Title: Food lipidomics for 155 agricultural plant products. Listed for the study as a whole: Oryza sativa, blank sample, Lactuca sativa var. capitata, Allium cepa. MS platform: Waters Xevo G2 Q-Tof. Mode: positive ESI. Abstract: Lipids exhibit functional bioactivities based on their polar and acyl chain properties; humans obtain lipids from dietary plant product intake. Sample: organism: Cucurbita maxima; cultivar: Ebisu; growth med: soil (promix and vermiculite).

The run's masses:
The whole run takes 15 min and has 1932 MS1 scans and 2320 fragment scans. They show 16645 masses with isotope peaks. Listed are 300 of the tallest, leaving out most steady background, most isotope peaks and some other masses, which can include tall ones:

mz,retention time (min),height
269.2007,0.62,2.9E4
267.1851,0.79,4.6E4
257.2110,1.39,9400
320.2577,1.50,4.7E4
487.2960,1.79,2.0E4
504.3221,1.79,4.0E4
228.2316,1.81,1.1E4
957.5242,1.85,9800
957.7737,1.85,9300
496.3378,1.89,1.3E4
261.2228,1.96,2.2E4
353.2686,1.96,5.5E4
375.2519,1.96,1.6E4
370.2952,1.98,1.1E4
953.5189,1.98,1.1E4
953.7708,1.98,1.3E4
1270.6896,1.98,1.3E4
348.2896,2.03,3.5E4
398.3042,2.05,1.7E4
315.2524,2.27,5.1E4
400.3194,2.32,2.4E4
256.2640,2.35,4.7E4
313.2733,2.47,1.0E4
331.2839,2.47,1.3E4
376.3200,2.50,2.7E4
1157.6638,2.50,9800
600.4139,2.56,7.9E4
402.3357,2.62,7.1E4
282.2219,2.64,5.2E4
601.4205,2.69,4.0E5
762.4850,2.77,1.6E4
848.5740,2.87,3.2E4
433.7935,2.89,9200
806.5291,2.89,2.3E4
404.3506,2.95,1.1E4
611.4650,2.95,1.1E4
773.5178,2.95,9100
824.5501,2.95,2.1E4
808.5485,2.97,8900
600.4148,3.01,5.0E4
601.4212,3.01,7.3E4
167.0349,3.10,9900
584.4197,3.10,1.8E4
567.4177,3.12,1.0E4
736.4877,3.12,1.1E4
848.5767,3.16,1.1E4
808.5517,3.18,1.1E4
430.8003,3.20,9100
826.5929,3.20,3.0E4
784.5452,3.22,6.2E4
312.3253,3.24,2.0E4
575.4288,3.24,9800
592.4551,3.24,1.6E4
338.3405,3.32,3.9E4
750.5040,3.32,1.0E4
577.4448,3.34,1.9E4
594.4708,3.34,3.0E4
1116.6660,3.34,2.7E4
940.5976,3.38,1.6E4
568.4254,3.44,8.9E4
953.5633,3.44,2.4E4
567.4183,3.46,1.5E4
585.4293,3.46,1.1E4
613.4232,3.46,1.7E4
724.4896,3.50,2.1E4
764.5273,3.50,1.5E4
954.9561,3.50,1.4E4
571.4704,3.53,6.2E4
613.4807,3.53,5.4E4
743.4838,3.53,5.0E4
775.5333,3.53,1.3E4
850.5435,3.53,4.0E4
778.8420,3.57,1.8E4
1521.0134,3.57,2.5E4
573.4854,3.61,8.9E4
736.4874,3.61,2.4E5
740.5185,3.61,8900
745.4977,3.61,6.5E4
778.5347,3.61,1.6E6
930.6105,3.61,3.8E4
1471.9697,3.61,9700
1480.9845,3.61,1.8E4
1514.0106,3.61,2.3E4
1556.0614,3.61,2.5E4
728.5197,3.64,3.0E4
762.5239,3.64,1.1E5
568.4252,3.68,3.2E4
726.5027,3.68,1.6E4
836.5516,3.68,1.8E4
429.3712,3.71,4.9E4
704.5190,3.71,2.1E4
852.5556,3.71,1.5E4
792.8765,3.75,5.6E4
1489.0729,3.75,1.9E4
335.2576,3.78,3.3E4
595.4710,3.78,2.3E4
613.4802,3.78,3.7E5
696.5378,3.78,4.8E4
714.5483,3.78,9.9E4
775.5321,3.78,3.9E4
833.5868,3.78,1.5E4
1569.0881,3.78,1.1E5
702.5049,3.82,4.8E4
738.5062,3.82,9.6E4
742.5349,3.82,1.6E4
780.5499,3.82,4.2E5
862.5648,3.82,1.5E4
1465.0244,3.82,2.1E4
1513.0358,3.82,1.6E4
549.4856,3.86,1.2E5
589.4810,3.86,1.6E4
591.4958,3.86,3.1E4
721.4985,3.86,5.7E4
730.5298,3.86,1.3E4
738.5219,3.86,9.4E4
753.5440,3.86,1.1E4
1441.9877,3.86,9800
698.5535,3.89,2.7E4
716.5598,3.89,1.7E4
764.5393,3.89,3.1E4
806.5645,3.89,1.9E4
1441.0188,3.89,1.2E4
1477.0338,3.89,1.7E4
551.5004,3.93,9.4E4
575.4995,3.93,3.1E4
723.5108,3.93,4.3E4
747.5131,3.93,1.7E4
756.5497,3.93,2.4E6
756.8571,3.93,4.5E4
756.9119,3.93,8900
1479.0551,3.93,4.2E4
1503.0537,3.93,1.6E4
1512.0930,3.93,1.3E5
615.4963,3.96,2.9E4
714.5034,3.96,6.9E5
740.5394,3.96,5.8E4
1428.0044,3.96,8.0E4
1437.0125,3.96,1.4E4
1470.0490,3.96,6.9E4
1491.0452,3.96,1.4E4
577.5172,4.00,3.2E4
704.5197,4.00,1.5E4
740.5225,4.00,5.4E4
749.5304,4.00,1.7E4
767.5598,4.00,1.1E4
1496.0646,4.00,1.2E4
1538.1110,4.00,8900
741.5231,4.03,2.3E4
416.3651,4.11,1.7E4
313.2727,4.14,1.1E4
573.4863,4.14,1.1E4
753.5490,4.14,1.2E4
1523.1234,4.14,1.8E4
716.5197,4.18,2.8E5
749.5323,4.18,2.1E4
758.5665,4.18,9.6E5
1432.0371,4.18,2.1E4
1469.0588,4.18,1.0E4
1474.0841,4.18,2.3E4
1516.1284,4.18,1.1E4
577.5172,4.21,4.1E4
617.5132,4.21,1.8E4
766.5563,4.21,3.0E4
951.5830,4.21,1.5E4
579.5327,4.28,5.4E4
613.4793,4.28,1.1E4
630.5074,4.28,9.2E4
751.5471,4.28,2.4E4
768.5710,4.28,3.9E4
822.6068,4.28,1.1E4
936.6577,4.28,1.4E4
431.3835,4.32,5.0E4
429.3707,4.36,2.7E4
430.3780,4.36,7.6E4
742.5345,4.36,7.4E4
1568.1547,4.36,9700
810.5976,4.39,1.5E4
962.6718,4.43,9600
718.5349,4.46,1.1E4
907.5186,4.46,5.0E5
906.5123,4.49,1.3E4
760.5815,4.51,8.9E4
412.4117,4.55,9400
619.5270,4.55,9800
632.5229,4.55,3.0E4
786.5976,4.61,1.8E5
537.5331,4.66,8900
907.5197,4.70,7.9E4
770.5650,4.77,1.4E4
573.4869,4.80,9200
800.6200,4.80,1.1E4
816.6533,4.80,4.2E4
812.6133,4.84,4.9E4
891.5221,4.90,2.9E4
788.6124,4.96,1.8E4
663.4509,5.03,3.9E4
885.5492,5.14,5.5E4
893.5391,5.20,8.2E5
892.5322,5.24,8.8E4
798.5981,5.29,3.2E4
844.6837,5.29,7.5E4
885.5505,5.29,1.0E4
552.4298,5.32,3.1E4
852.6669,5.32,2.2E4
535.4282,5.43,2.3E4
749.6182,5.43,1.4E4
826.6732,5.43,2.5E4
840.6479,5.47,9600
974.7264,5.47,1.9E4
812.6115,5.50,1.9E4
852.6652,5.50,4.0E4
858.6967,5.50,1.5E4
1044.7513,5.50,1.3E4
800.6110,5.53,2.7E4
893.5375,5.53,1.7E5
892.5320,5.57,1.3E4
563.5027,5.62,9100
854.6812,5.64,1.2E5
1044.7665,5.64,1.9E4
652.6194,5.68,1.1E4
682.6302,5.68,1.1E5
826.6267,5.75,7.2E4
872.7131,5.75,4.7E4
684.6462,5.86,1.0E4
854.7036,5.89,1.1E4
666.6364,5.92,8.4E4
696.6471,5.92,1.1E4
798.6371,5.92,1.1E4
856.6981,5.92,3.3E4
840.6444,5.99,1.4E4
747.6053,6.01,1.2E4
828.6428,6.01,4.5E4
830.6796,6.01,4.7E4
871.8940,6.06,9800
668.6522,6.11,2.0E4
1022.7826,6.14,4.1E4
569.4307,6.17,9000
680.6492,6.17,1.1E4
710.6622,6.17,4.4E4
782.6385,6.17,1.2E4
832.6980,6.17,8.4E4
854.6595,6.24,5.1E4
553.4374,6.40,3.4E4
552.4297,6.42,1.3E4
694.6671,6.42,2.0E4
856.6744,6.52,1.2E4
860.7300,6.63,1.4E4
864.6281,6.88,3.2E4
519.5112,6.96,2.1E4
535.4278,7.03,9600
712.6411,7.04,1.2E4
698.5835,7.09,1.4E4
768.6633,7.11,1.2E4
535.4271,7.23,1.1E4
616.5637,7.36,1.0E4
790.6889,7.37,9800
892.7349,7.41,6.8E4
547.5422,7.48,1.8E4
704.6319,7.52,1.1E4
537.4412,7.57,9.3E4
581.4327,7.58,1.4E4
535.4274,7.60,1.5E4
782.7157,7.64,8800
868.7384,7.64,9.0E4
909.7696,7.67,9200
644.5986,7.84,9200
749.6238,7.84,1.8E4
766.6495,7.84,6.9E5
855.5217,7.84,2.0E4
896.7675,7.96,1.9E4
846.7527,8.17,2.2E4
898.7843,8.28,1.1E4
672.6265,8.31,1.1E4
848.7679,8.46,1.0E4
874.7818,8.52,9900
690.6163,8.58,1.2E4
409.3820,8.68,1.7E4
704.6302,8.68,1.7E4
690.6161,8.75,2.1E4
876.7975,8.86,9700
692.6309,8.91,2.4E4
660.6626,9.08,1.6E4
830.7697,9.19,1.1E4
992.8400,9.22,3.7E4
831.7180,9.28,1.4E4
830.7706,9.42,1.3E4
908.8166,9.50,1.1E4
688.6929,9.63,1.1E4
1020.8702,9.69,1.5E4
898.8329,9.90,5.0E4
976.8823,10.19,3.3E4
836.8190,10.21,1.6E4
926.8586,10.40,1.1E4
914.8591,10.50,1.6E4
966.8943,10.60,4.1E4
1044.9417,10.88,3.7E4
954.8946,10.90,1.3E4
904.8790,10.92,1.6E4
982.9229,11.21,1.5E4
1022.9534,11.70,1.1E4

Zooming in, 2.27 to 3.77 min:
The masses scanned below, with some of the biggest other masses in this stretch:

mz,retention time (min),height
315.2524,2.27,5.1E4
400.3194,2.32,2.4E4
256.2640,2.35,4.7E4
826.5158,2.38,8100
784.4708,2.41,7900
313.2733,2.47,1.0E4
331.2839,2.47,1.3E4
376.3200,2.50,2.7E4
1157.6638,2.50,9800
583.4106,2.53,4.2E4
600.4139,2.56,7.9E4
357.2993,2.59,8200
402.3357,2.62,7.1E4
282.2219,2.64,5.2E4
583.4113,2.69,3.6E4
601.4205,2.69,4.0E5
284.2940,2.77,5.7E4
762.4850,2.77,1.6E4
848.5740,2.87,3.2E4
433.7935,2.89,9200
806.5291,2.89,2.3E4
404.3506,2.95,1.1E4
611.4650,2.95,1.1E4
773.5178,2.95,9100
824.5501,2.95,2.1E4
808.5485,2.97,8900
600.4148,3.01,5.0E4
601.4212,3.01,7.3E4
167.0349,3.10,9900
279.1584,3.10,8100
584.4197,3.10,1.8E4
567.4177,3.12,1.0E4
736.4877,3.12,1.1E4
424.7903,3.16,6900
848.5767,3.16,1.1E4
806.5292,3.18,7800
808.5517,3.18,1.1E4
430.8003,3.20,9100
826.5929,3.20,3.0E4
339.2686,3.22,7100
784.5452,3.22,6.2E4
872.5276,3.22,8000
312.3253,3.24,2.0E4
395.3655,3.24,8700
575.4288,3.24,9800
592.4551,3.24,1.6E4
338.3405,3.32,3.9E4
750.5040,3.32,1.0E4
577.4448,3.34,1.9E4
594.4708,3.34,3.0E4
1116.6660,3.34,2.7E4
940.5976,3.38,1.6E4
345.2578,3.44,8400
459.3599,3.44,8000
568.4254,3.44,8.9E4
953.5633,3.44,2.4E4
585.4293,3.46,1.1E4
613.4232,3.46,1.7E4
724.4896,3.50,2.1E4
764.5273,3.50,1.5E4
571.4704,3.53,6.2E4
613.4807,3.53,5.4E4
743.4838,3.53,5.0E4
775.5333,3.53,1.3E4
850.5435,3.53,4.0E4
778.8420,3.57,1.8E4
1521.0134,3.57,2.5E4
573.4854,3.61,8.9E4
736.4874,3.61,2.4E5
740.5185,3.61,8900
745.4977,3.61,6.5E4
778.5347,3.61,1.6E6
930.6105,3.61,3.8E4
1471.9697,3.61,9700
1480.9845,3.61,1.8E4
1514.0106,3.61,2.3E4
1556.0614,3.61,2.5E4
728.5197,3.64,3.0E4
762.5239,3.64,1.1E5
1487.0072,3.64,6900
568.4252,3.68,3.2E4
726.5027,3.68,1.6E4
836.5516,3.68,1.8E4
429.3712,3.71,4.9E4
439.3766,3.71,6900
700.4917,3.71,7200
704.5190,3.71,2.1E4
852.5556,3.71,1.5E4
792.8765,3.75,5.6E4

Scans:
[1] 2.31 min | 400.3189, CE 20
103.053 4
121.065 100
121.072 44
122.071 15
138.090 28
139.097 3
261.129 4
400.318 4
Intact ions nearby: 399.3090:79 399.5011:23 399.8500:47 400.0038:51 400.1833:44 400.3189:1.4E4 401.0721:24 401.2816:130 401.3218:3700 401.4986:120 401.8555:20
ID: Tentatively N-[(3-methoxyphenyl)methyl]octadeca-9,12-dienamide, CCCCCC=CCC=CCCCCCCCC(=O)NCc1cccc(OC)c1 or a related isomer (C26H41NO2, [M+H]+).
Fragment ions: 121.065 = C8H9O+ | 138.090 = C8H12NO+ | 400.318 = C26H42NO2+ (precursor)

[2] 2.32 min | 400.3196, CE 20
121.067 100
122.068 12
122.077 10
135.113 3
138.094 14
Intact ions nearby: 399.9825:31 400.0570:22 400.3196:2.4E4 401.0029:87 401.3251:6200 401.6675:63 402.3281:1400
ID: Ion formula probably C26H42NO2+. A better scan would help confirm this.
Fragment ions: 121.067 = C8H9O+

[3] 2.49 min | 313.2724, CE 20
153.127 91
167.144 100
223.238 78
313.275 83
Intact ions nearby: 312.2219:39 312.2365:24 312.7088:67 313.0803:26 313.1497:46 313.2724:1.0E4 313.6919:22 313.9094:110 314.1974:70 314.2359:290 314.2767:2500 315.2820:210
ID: Ion formula probably C19H37O3+. This ion alone may not settle the call.
Fragment ions: 153.127 = C10H17O+ loss of C9H20O2 | 167.144 = C11H19O+ loss of C8H18O2 | 313.275 = C19H37O3+ (precursor)

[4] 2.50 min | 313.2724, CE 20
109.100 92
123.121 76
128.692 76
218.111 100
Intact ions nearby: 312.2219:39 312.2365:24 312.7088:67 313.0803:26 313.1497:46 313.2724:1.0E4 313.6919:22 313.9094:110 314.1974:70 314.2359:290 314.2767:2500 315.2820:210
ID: Ion formula probably C19H37O3+. This ion alone may not settle the call. Much of the strong signal is not assigned to this ion.

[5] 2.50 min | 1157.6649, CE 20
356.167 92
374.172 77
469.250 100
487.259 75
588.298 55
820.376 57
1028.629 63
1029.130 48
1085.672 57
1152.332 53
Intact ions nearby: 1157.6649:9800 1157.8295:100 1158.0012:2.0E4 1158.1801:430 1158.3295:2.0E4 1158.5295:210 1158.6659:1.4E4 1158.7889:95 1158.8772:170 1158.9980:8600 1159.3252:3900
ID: Likely multiply charged ion. This ion alone may not settle the call. The spectrum may be mixed.

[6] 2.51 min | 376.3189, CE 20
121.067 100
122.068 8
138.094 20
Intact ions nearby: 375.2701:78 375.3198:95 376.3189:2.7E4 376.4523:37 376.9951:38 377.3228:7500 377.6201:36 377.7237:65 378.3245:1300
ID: Ion formula probably C24H42NO2+. A better scan would help confirm this. Much of the strong signal is not assigned to this ion.

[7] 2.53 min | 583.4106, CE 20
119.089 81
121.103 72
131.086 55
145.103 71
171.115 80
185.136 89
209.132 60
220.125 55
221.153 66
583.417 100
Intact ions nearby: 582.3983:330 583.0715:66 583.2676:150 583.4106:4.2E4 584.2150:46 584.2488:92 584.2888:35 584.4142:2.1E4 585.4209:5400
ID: Ion formula C40H55O3+; adduct and structure open. This ion alone may not settle the call.

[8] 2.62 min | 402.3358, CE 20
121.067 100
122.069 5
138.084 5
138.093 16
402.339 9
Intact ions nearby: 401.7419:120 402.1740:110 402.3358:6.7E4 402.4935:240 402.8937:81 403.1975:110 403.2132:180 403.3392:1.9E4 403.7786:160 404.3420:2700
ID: Ion formula C26H44NO2+; adduct and structure open. Class: Phenols. A better scan would help confirm this.
Fragment ions: 121.067 = C8H9O+ | 402.339 = C26H44NO2+ (precursor)

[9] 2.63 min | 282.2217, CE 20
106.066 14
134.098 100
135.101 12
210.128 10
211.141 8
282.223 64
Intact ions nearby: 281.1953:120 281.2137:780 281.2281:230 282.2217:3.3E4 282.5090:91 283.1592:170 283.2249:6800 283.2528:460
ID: [M+H]+ of C20H27N; best candidate, uncertain: N-phenyl-4-(2,4,4-trimethylpentan-2-yl)aniline, CC(C)(C)CC(C)(C)c1ccc(Nc2ccccc2)cc1. Class: Benzene and substituted derivatives.
Ranked candidates for C20H27N [M+H]+: N-phenyl-4-(2,4,4-trimethylpentan-2-yl)aniline, CC(C)(C)CC(C)(C)c1ccc(Nc2ccccc2)cc1 (0.57) | DBDPA, CC(C)(C)c1ccc(Nc2ccc(C(C)(C)C)cc2)cc1 (0.10) | 4-(2-methylheptan-2-yl)-N-phenylaniline, CCCCCC(C)(C)c1ccc(Nc2ccccc2)cc1 (0.06) | other (0.27)
Fragment ions: 106.066 = C7H8N+ loss of C13H20 | 134.098 = C9H12N+ loss of C11H16 | 210.128 = C15H16N+ loss of C5H12 | 282.223 = C20H28N+ (precursor)

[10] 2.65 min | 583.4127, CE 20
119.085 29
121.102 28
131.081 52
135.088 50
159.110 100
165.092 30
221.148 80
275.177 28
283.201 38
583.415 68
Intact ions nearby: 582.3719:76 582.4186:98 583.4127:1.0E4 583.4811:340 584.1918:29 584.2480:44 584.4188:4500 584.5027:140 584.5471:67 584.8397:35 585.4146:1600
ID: Ion formula C40H55O3+; adduct and structure open. This ion alone may not settle the call. Much of the strong signal is not assigned to this ion.

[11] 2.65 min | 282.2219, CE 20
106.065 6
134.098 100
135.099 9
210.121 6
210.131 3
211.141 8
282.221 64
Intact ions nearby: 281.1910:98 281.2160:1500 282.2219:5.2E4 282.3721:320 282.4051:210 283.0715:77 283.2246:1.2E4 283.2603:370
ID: Ion C20H28N+, likely [M+H]+ of C20H27N; structure open. A better scan would help confirm this.
Ranked candidates for C20H27N [M+H]+: N-phenyl-4-(2,4,4-trimethylpentan-2-yl)aniline, CC(C)(C)CC(C)(C)c1ccc(Nc2ccccc2)cc1 (0.23) | DBDPA, CC(C)(C)c1ccc(Nc2ccc(C(C)(C)C)cc2)cc1 (0.15) | 4-(2-methylheptan-2-yl)-N-phenylaniline, CCCCCC(C)(C)c1ccc(Nc2ccccc2)cc1 (0.06) | other (0.56)
Fragment ions: 106.065 = C7H8N+ loss of C13H20 | 134.098 = C9H12N+ loss of C11H16 | 282.221 = C20H28N+ (precursor)

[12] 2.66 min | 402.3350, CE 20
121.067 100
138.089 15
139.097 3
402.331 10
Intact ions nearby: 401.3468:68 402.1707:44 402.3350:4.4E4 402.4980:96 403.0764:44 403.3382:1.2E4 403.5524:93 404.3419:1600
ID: Ion formula C26H44NO2+; adduct and structure open. A better scan would help confirm this. Much of the strong signal is not assigned to this ion.

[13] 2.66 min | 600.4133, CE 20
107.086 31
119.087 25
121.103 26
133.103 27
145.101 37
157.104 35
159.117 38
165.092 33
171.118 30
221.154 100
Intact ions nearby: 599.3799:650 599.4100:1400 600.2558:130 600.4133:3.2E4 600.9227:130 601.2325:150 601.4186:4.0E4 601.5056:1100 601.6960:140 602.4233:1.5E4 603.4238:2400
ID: Fragments with one fitting formula: 107.086 C8H11+.

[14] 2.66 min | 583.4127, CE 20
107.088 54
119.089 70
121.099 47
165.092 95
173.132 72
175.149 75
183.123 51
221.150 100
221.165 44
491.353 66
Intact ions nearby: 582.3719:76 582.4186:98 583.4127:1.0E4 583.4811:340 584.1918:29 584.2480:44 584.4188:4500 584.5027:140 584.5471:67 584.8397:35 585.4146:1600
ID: Ion formula C40H55O3+; adduct and structure open. This ion alone may not settle the call.

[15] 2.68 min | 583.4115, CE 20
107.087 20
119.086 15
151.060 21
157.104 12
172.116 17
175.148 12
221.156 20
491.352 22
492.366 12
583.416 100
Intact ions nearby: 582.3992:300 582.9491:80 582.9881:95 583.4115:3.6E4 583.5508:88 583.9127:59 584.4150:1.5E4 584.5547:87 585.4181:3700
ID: Ion formula probably C40H55O3+.

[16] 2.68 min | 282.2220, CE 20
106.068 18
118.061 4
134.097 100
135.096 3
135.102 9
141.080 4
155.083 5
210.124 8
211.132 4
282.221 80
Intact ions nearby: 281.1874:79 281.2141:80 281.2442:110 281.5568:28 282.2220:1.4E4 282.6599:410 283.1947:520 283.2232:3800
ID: Ion C20H28N+, likely [M+H]+ of C20H27N; structure open. A better scan would help confirm this.
Ranked candidates for C20H27N [M+H]+: N-phenyl-4-(2,4,4-trimethylpentan-2-yl)aniline, CC(C)(C)CC(C)(C)c1ccc(Nc2ccccc2)cc1 (0.23) | DBDPA, CC(C)(C)c1ccc(Nc2ccc(C(C)(C)C)cc2)cc1 (0.15) | 4-(2-methylheptan-2-yl)-N-phenylaniline, CCCCCC(C)(C)c1ccc(Nc2ccccc2)cc1 (0.06) | other (0.56)
Fragment ions: 134.097 = C9H12N+ loss of C11H16 | 282.221 = C20H28N+ (precursor)

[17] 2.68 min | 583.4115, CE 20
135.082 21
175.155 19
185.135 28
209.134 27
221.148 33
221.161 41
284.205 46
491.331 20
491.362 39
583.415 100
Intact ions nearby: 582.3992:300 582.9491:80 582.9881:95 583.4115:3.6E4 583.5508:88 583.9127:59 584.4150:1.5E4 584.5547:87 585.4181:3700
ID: Ion formula C40H55O3+; adduct and structure open. This ion alone may not settle the call. Much of the strong signal is not assigned to this ion.

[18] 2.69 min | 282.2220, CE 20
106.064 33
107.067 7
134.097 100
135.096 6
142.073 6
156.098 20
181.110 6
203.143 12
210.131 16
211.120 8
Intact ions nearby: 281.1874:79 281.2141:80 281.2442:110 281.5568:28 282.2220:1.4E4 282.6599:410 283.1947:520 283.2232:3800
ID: Ion C20H28N+, likely [M+H]+ of C20H27N; structure open. A better scan would help confirm this.
Ranked candidates for C20H27N [M+H]+: N-phenyl-4-(2,4,4-trimethylpentan-2-yl)aniline, CC(C)(C)CC(C)(C)c1ccc(Nc2ccccc2)cc1 (0.23) | DBDPA, CC(C)(C)c1ccc(Nc2ccc(C(C)(C)C)cc2)cc1 (0.15) | 4-(2-methylheptan-2-yl)-N-phenylaniline, CCCCCC(C)(C)c1ccc(Nc2ccccc2)cc1 (0.06) | other (0.56)
Fragment ions: 106.064 = C7H8N+ loss of C13H20 | 134.097 = C9H12N+ loss of C11H16

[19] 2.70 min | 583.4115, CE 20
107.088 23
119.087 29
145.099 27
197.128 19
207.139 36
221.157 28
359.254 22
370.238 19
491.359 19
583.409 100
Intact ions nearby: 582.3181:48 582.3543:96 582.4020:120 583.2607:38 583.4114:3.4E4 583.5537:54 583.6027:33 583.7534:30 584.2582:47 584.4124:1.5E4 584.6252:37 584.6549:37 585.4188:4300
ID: Ion formula C40H55O3+; adduct and structure open. This ion alone may not settle the call. Much of the strong signal is not assigned to this ion.

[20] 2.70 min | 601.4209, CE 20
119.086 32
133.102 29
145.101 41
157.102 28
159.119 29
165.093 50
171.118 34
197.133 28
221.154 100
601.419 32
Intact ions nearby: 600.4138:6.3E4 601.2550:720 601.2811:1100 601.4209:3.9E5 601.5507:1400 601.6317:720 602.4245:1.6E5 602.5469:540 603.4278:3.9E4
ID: Ion formula C40H57O4+; adduct and structure open. A better scan would help confirm this.
Ranked candidates for C40H56O4 [M+H]+: 9'-cis-neoxanthin, CC(C=C=C1C(C)(C)CC(O)CC1(C)O)=CC=CC(C)=CC=CC=C(C)C=CC=C(C)C=CC12OC1(C)CC(O)CC2(C)C (0.22) | other (0.78)
Fragment ions: 119.086 = C9H11+ | 133.102 = C10H13+ | 145.101 = C11H13+ | 157.102 = C12H13+ | 165.093 = C10H13O2+ | 171.118 = C13H15+ | 197.133 = C15H17+ | 221.154 = C14H21O2+ | 601.419 = C40H57O4+ (precursor)

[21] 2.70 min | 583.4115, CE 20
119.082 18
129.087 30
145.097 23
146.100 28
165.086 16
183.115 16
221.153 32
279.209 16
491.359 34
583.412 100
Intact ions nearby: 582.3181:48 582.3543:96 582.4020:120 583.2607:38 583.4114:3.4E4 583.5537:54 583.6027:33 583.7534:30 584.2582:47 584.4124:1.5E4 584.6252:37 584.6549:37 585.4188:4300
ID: Ion formula C40H55O3+; adduct and structure open. This ion alone may not settle the call.

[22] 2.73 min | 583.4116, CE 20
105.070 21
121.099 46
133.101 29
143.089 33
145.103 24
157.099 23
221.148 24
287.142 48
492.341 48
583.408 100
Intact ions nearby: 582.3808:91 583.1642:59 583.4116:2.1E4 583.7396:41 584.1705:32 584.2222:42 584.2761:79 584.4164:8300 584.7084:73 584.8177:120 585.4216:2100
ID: Ion formula C40H55O3+; adduct and structure open. This ion alone may not settle the call. Much of the strong signal is not assigned to this ion.

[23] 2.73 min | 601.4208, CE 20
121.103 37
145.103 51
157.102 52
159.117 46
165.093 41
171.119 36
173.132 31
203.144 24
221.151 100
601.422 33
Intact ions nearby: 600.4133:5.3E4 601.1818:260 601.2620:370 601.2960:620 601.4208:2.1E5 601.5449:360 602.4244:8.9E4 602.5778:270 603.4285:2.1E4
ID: Ion formula C40H57O4+; adduct and structure open. Class: Prenol lipids.
Fragment ions: 145.103 = C11H13+ | 157.102 = C12H13+ | 159.117 = C12H15+ | 165.093 = C10H13O2+ | 171.119 = C13H15+ | 173.132 = C13H17+ | 203.144 = C14H19O+ | 601.422 = C40H57O4+ (precursor)

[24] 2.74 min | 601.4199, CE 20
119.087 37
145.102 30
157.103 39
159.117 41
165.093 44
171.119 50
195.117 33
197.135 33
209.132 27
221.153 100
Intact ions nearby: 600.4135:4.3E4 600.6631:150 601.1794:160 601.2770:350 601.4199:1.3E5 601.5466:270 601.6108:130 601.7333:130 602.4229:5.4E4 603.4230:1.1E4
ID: Ion formula C40H57O4+; adduct and structure open. Class: Prenol lipids. A better scan would help confirm this.
Fragment ions: 119.087 = C9H11+ | 145.102 = C11H13+ | 157.103 = C12H13+ | 159.117 = C12H15+ | 165.093 = C10H13O2+ | 195.117 = C15H15+ | 209.132 = C16H17+ | 221.153 = C14H21O2+

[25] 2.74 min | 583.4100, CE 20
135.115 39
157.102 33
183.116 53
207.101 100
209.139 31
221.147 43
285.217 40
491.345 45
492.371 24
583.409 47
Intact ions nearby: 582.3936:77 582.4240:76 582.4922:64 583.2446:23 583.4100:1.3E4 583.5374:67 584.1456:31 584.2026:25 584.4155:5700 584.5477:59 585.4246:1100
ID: Ion formula C40H55O3+; adduct and structure open. This ion alone may not settle the call. Much of the strong signal is not assigned to this ion.

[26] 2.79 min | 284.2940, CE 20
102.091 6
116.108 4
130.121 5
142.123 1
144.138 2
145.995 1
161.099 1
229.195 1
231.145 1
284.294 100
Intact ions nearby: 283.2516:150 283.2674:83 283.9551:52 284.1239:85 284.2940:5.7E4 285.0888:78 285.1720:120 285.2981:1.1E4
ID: Ion C18H38NO+, likely [M+H]+ of C18H37NO; structure open.
Ranked candidates for C18H37NO [M+H]+: N,N-dimethylhexadecanamide, CCCCCCCCCCCCCCCC(=O)N(C)C (0.40) | other (0.60)
Fragment ions: 102.091 = C5H12NO+ loss of C13H26 | 116.108 = C6H14NO+ loss of C12H24 | 142.123 = C8H16NO+ loss of C10H22 | 144.138 = C8H18NO+ loss of C10H20 | 284.294 = C18H38NO+ (precursor)

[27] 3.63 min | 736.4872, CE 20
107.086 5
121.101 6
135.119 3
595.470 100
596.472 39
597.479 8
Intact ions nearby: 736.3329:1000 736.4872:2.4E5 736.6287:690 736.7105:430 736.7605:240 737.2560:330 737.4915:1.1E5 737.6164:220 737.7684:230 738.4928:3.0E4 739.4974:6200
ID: phosphatidylethanolamine; PE 36:6; C41H70NO8P; [M+H]+.
Fragment ions: 107.086 = C8H11+

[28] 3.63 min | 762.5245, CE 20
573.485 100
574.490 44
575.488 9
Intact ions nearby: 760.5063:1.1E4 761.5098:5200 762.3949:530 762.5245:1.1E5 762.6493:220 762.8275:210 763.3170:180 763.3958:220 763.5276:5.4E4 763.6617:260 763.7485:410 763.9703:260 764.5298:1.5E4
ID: Level 3: PG 34:3 | C40H73O10P | [M+NH4]+.

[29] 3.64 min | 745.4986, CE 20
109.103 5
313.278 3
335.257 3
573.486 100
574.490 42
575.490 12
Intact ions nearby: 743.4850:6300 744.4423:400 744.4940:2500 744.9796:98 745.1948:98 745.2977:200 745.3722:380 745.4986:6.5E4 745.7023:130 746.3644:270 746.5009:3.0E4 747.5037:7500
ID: Appears at about the same time as scan 28, and the two masses fit one molecule, C40H73O10P, as [M+NH4]+ there and [M+H]+ here. That would make the ion C40H74O10P+.
Fragment ions: 573.486 = C37H65O4+ loss of C3H9O6P

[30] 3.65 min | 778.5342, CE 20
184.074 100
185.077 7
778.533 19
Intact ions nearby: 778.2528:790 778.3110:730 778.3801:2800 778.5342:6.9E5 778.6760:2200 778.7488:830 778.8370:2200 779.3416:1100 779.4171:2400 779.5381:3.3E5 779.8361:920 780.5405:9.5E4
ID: Ion C44H77NO8P+, likely [M+H]+ of C44H76NO8P; structure open. Class: Glycerophospholipids.

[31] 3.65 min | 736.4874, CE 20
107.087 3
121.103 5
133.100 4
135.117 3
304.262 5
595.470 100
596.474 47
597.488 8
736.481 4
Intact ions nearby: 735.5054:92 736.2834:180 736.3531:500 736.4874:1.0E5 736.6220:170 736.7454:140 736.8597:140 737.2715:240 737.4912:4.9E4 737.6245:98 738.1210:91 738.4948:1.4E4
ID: Fragments are those of a phosphatidylethanolamine. Mass fits PE 36:6, C41H70NO8P, as [M+H]+. Only the total of carbons and double bonds is known.
Fragment ions: 304.262 = C20H34NO+ | 597.488 = C39H65O4+ loss of C2H6NO4P

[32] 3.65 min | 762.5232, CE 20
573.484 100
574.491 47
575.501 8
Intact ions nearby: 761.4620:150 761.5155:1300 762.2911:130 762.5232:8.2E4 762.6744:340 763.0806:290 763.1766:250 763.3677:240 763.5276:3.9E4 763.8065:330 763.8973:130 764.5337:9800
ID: Ion formula C40H77NO10P+; adduct and structure open. Class: Glycerophospholipids.
Fragment ions: 574.491 = C33H69NO4P+ loss of C7H8O6

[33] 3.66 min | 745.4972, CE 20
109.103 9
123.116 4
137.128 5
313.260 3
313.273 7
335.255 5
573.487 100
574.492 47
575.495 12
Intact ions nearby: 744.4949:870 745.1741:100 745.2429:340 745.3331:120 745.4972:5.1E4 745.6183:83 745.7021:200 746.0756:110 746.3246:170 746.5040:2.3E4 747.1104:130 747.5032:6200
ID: Comes out with scan 28, and together they fit one molecule, C40H73O10P, as [M+NH4]+ there and [M+H]+ here. The ion is then C40H74O10P+.
Fragment ions: 109.103 = C8H13+ | 123.116 = C9H15+ | 313.273 = C19H37O3+ | 335.255 = C21H35O3+ | 573.487 = C37H65O4+ loss of C3H9O6P

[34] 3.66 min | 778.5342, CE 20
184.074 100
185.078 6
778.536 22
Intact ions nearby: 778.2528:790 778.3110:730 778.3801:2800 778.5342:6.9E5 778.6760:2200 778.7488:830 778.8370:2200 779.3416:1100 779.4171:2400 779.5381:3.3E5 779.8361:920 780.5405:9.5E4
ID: Ion C44H77NO8P+, likely [M+H]+ of C44H76NO8P; structure open. Class: Glycerophospholipids.

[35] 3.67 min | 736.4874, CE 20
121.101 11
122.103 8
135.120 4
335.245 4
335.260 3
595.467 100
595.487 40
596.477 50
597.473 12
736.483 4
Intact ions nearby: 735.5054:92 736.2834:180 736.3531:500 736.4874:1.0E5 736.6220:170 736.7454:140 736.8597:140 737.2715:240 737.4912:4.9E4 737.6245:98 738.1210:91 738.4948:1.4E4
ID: phosphatidylethanolamine; PE 36:6; C41H70NO8P; [M+H]+.
Fragment ions: 596.477 = C35H67NO4P+ loss of C6H4O4 | 736.483 = C41H71NO8P+ (precursor)

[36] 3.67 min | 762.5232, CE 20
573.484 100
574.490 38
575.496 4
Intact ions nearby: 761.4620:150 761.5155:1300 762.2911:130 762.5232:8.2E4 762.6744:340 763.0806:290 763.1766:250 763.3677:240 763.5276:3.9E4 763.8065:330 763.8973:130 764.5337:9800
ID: [M+NH4]+ of PG 34:3, C40H73O10P (rule-based lipid annotation). Sum composition; the individual chains are not resolved.

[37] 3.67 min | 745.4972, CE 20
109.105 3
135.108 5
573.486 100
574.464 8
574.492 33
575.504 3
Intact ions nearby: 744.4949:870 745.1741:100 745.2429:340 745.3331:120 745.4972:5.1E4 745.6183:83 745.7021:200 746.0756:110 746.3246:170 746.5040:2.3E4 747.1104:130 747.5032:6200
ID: Appears at about the same time as scan 28, and the two masses fit one molecule, C40H73O10P, as [M+NH4]+ there and [M+H]+ here. So this ion is probably C40H74O10P+.
Fragment ions: 573.486 = C37H65O4+ loss of C3H9O6P

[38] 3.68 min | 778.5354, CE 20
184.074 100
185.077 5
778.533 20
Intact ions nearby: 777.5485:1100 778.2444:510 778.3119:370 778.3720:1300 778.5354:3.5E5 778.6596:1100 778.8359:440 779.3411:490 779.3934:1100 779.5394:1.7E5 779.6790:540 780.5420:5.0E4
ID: Ion C44H77NO8P+, likely [M+H]+ of C44H76NO8P; structure open. Class: Glycerophospholipids.

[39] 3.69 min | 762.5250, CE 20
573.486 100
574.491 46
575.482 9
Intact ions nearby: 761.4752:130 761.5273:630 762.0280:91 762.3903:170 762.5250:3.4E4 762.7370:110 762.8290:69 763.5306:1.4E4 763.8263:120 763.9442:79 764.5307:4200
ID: Ion formula C40H77NO10P+; adduct and structure open. Class: Glycerophospholipids.
Fragment ions: 573.486 = C37H65O4+

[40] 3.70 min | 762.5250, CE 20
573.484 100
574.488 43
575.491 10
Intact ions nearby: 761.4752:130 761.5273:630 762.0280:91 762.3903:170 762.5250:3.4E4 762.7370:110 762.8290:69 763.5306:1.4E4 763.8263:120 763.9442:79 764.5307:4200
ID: Lipid: PG 34:3 (C40H73O10P, [M+NH4]+).

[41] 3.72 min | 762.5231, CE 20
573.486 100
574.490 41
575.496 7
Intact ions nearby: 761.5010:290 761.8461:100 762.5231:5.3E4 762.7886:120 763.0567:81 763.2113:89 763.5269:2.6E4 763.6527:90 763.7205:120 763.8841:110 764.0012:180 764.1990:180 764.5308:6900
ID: phosphatidylglycerol (or its isomer BMP); PG 34:3; C40H73O10P; [M+NH4]+.

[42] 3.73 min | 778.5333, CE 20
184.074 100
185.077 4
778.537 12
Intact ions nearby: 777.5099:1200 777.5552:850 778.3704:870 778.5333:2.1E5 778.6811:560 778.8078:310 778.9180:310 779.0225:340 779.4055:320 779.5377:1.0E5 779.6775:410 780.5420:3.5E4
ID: Ion C44H77NO8P+, likely [M+H]+ of C44H76NO8P; structure open. Class: Glycerophospholipids.

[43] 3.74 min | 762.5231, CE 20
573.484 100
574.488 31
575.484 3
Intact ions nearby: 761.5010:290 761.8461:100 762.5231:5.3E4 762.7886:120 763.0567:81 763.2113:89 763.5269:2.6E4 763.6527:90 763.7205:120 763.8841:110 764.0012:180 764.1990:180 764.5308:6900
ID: Lipid: PG 34:3 (C40H73O10P, [M+NH4]+).

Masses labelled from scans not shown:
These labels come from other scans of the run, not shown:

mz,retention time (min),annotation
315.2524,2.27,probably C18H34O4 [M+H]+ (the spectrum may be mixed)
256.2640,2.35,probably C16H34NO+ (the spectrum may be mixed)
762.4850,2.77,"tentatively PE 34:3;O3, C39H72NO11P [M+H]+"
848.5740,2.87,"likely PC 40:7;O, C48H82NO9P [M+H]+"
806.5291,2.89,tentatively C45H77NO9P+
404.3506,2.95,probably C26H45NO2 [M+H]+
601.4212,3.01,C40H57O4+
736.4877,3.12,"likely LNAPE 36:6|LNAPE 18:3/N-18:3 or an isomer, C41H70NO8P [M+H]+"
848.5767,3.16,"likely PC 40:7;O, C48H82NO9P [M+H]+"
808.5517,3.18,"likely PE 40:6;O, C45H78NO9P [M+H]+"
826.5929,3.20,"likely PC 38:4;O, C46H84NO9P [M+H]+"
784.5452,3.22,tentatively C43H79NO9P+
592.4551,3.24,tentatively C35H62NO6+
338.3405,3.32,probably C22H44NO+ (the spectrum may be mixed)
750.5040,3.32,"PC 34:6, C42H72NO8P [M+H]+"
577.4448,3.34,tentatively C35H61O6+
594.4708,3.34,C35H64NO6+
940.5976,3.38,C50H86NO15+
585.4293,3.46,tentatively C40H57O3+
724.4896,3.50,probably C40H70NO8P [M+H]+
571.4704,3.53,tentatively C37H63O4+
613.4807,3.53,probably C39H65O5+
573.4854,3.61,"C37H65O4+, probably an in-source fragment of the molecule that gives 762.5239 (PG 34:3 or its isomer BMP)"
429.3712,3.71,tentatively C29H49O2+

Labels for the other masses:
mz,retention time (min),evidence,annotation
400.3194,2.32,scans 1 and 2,"tentatively N-[(3-methoxyphenyl)methyl]octadeca-9,12-dienamide or an isomer, C26H41NO2 [M+H]+"
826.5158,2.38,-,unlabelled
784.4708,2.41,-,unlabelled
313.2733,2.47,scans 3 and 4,tentatively C19H37O3+
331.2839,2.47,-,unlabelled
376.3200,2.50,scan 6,tentatively C24H42NO2+ (the spectrum may be mixed)
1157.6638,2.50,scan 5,probably a multiply charged ion
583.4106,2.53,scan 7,probably C40H55O3+
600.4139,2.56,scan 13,unlabelled
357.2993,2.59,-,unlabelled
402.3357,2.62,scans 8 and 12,probably C26H44NO2+
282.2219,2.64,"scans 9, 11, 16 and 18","tentatively N-phenyl-4-(2,4,4-trimethylpentan-2-yl)aniline, C20H27N [M+H]+, usually a lab contaminant"
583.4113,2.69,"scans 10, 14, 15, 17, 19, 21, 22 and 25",probably C40H55O3+ (the spectrum may be mixed)
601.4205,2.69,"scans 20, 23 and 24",probably C40H57O4+
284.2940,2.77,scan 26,probably C18H37NO [M+H]+
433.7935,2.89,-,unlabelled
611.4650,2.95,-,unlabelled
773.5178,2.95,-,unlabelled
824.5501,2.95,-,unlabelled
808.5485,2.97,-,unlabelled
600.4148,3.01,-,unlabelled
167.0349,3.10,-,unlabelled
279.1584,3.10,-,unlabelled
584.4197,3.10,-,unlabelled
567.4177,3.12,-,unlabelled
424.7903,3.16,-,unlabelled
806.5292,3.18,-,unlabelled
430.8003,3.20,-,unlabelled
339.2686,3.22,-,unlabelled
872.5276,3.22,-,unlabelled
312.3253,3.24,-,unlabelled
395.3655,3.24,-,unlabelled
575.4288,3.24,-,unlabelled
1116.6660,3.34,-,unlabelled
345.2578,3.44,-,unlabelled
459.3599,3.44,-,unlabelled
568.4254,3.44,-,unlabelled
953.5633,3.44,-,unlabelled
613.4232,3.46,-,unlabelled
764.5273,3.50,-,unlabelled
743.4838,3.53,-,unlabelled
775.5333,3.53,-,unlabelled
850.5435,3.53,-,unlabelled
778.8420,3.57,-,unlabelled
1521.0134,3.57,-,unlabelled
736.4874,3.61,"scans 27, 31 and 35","PE 36:6, C41H70NO8P [M+H]+"
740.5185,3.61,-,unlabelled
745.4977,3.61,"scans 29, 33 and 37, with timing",probably [M+H]+ of the molecule that gives 762.5239 (PG 34:3 or its isomer BMP)
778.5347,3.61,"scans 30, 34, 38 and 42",probably C44H76NO8P [M+H]+
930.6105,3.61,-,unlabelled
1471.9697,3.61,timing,probably [2M+H]+ of the molecule that gives 736.4874 (PE 36:6)
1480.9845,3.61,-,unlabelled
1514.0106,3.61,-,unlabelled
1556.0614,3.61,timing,probably [2M+H]+ of the molecule that gives 778.5347 (C44H76NO8P)
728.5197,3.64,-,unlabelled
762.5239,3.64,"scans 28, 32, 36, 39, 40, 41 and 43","PG 34:3 or its isomer BMP, C40H73O10P [M+NH4]+"
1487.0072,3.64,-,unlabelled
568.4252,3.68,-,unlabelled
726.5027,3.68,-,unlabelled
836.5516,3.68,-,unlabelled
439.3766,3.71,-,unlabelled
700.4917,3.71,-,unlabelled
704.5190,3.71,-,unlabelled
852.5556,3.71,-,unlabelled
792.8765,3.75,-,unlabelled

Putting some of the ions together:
- At 3.61 min, 2 masses probably come from one molecule, PE 36:6 (C41H70NO8P): 736.4874 [M+H]+ and 1471.9697 [2M+H]+.
- At 3.61 min, 2 masses probably come from one molecule, C44H76NO8P: 778.5347 [M+H]+ and 1556.0614 [2M+H]+.
- At 3.64 min, 3 masses probably come from one molecule, PG 34:3 or its isomer BMP (C40H73O10P): 762.5239 [M+NH4]+, 745.4977 [M+H]+ and 573.4854 fragment.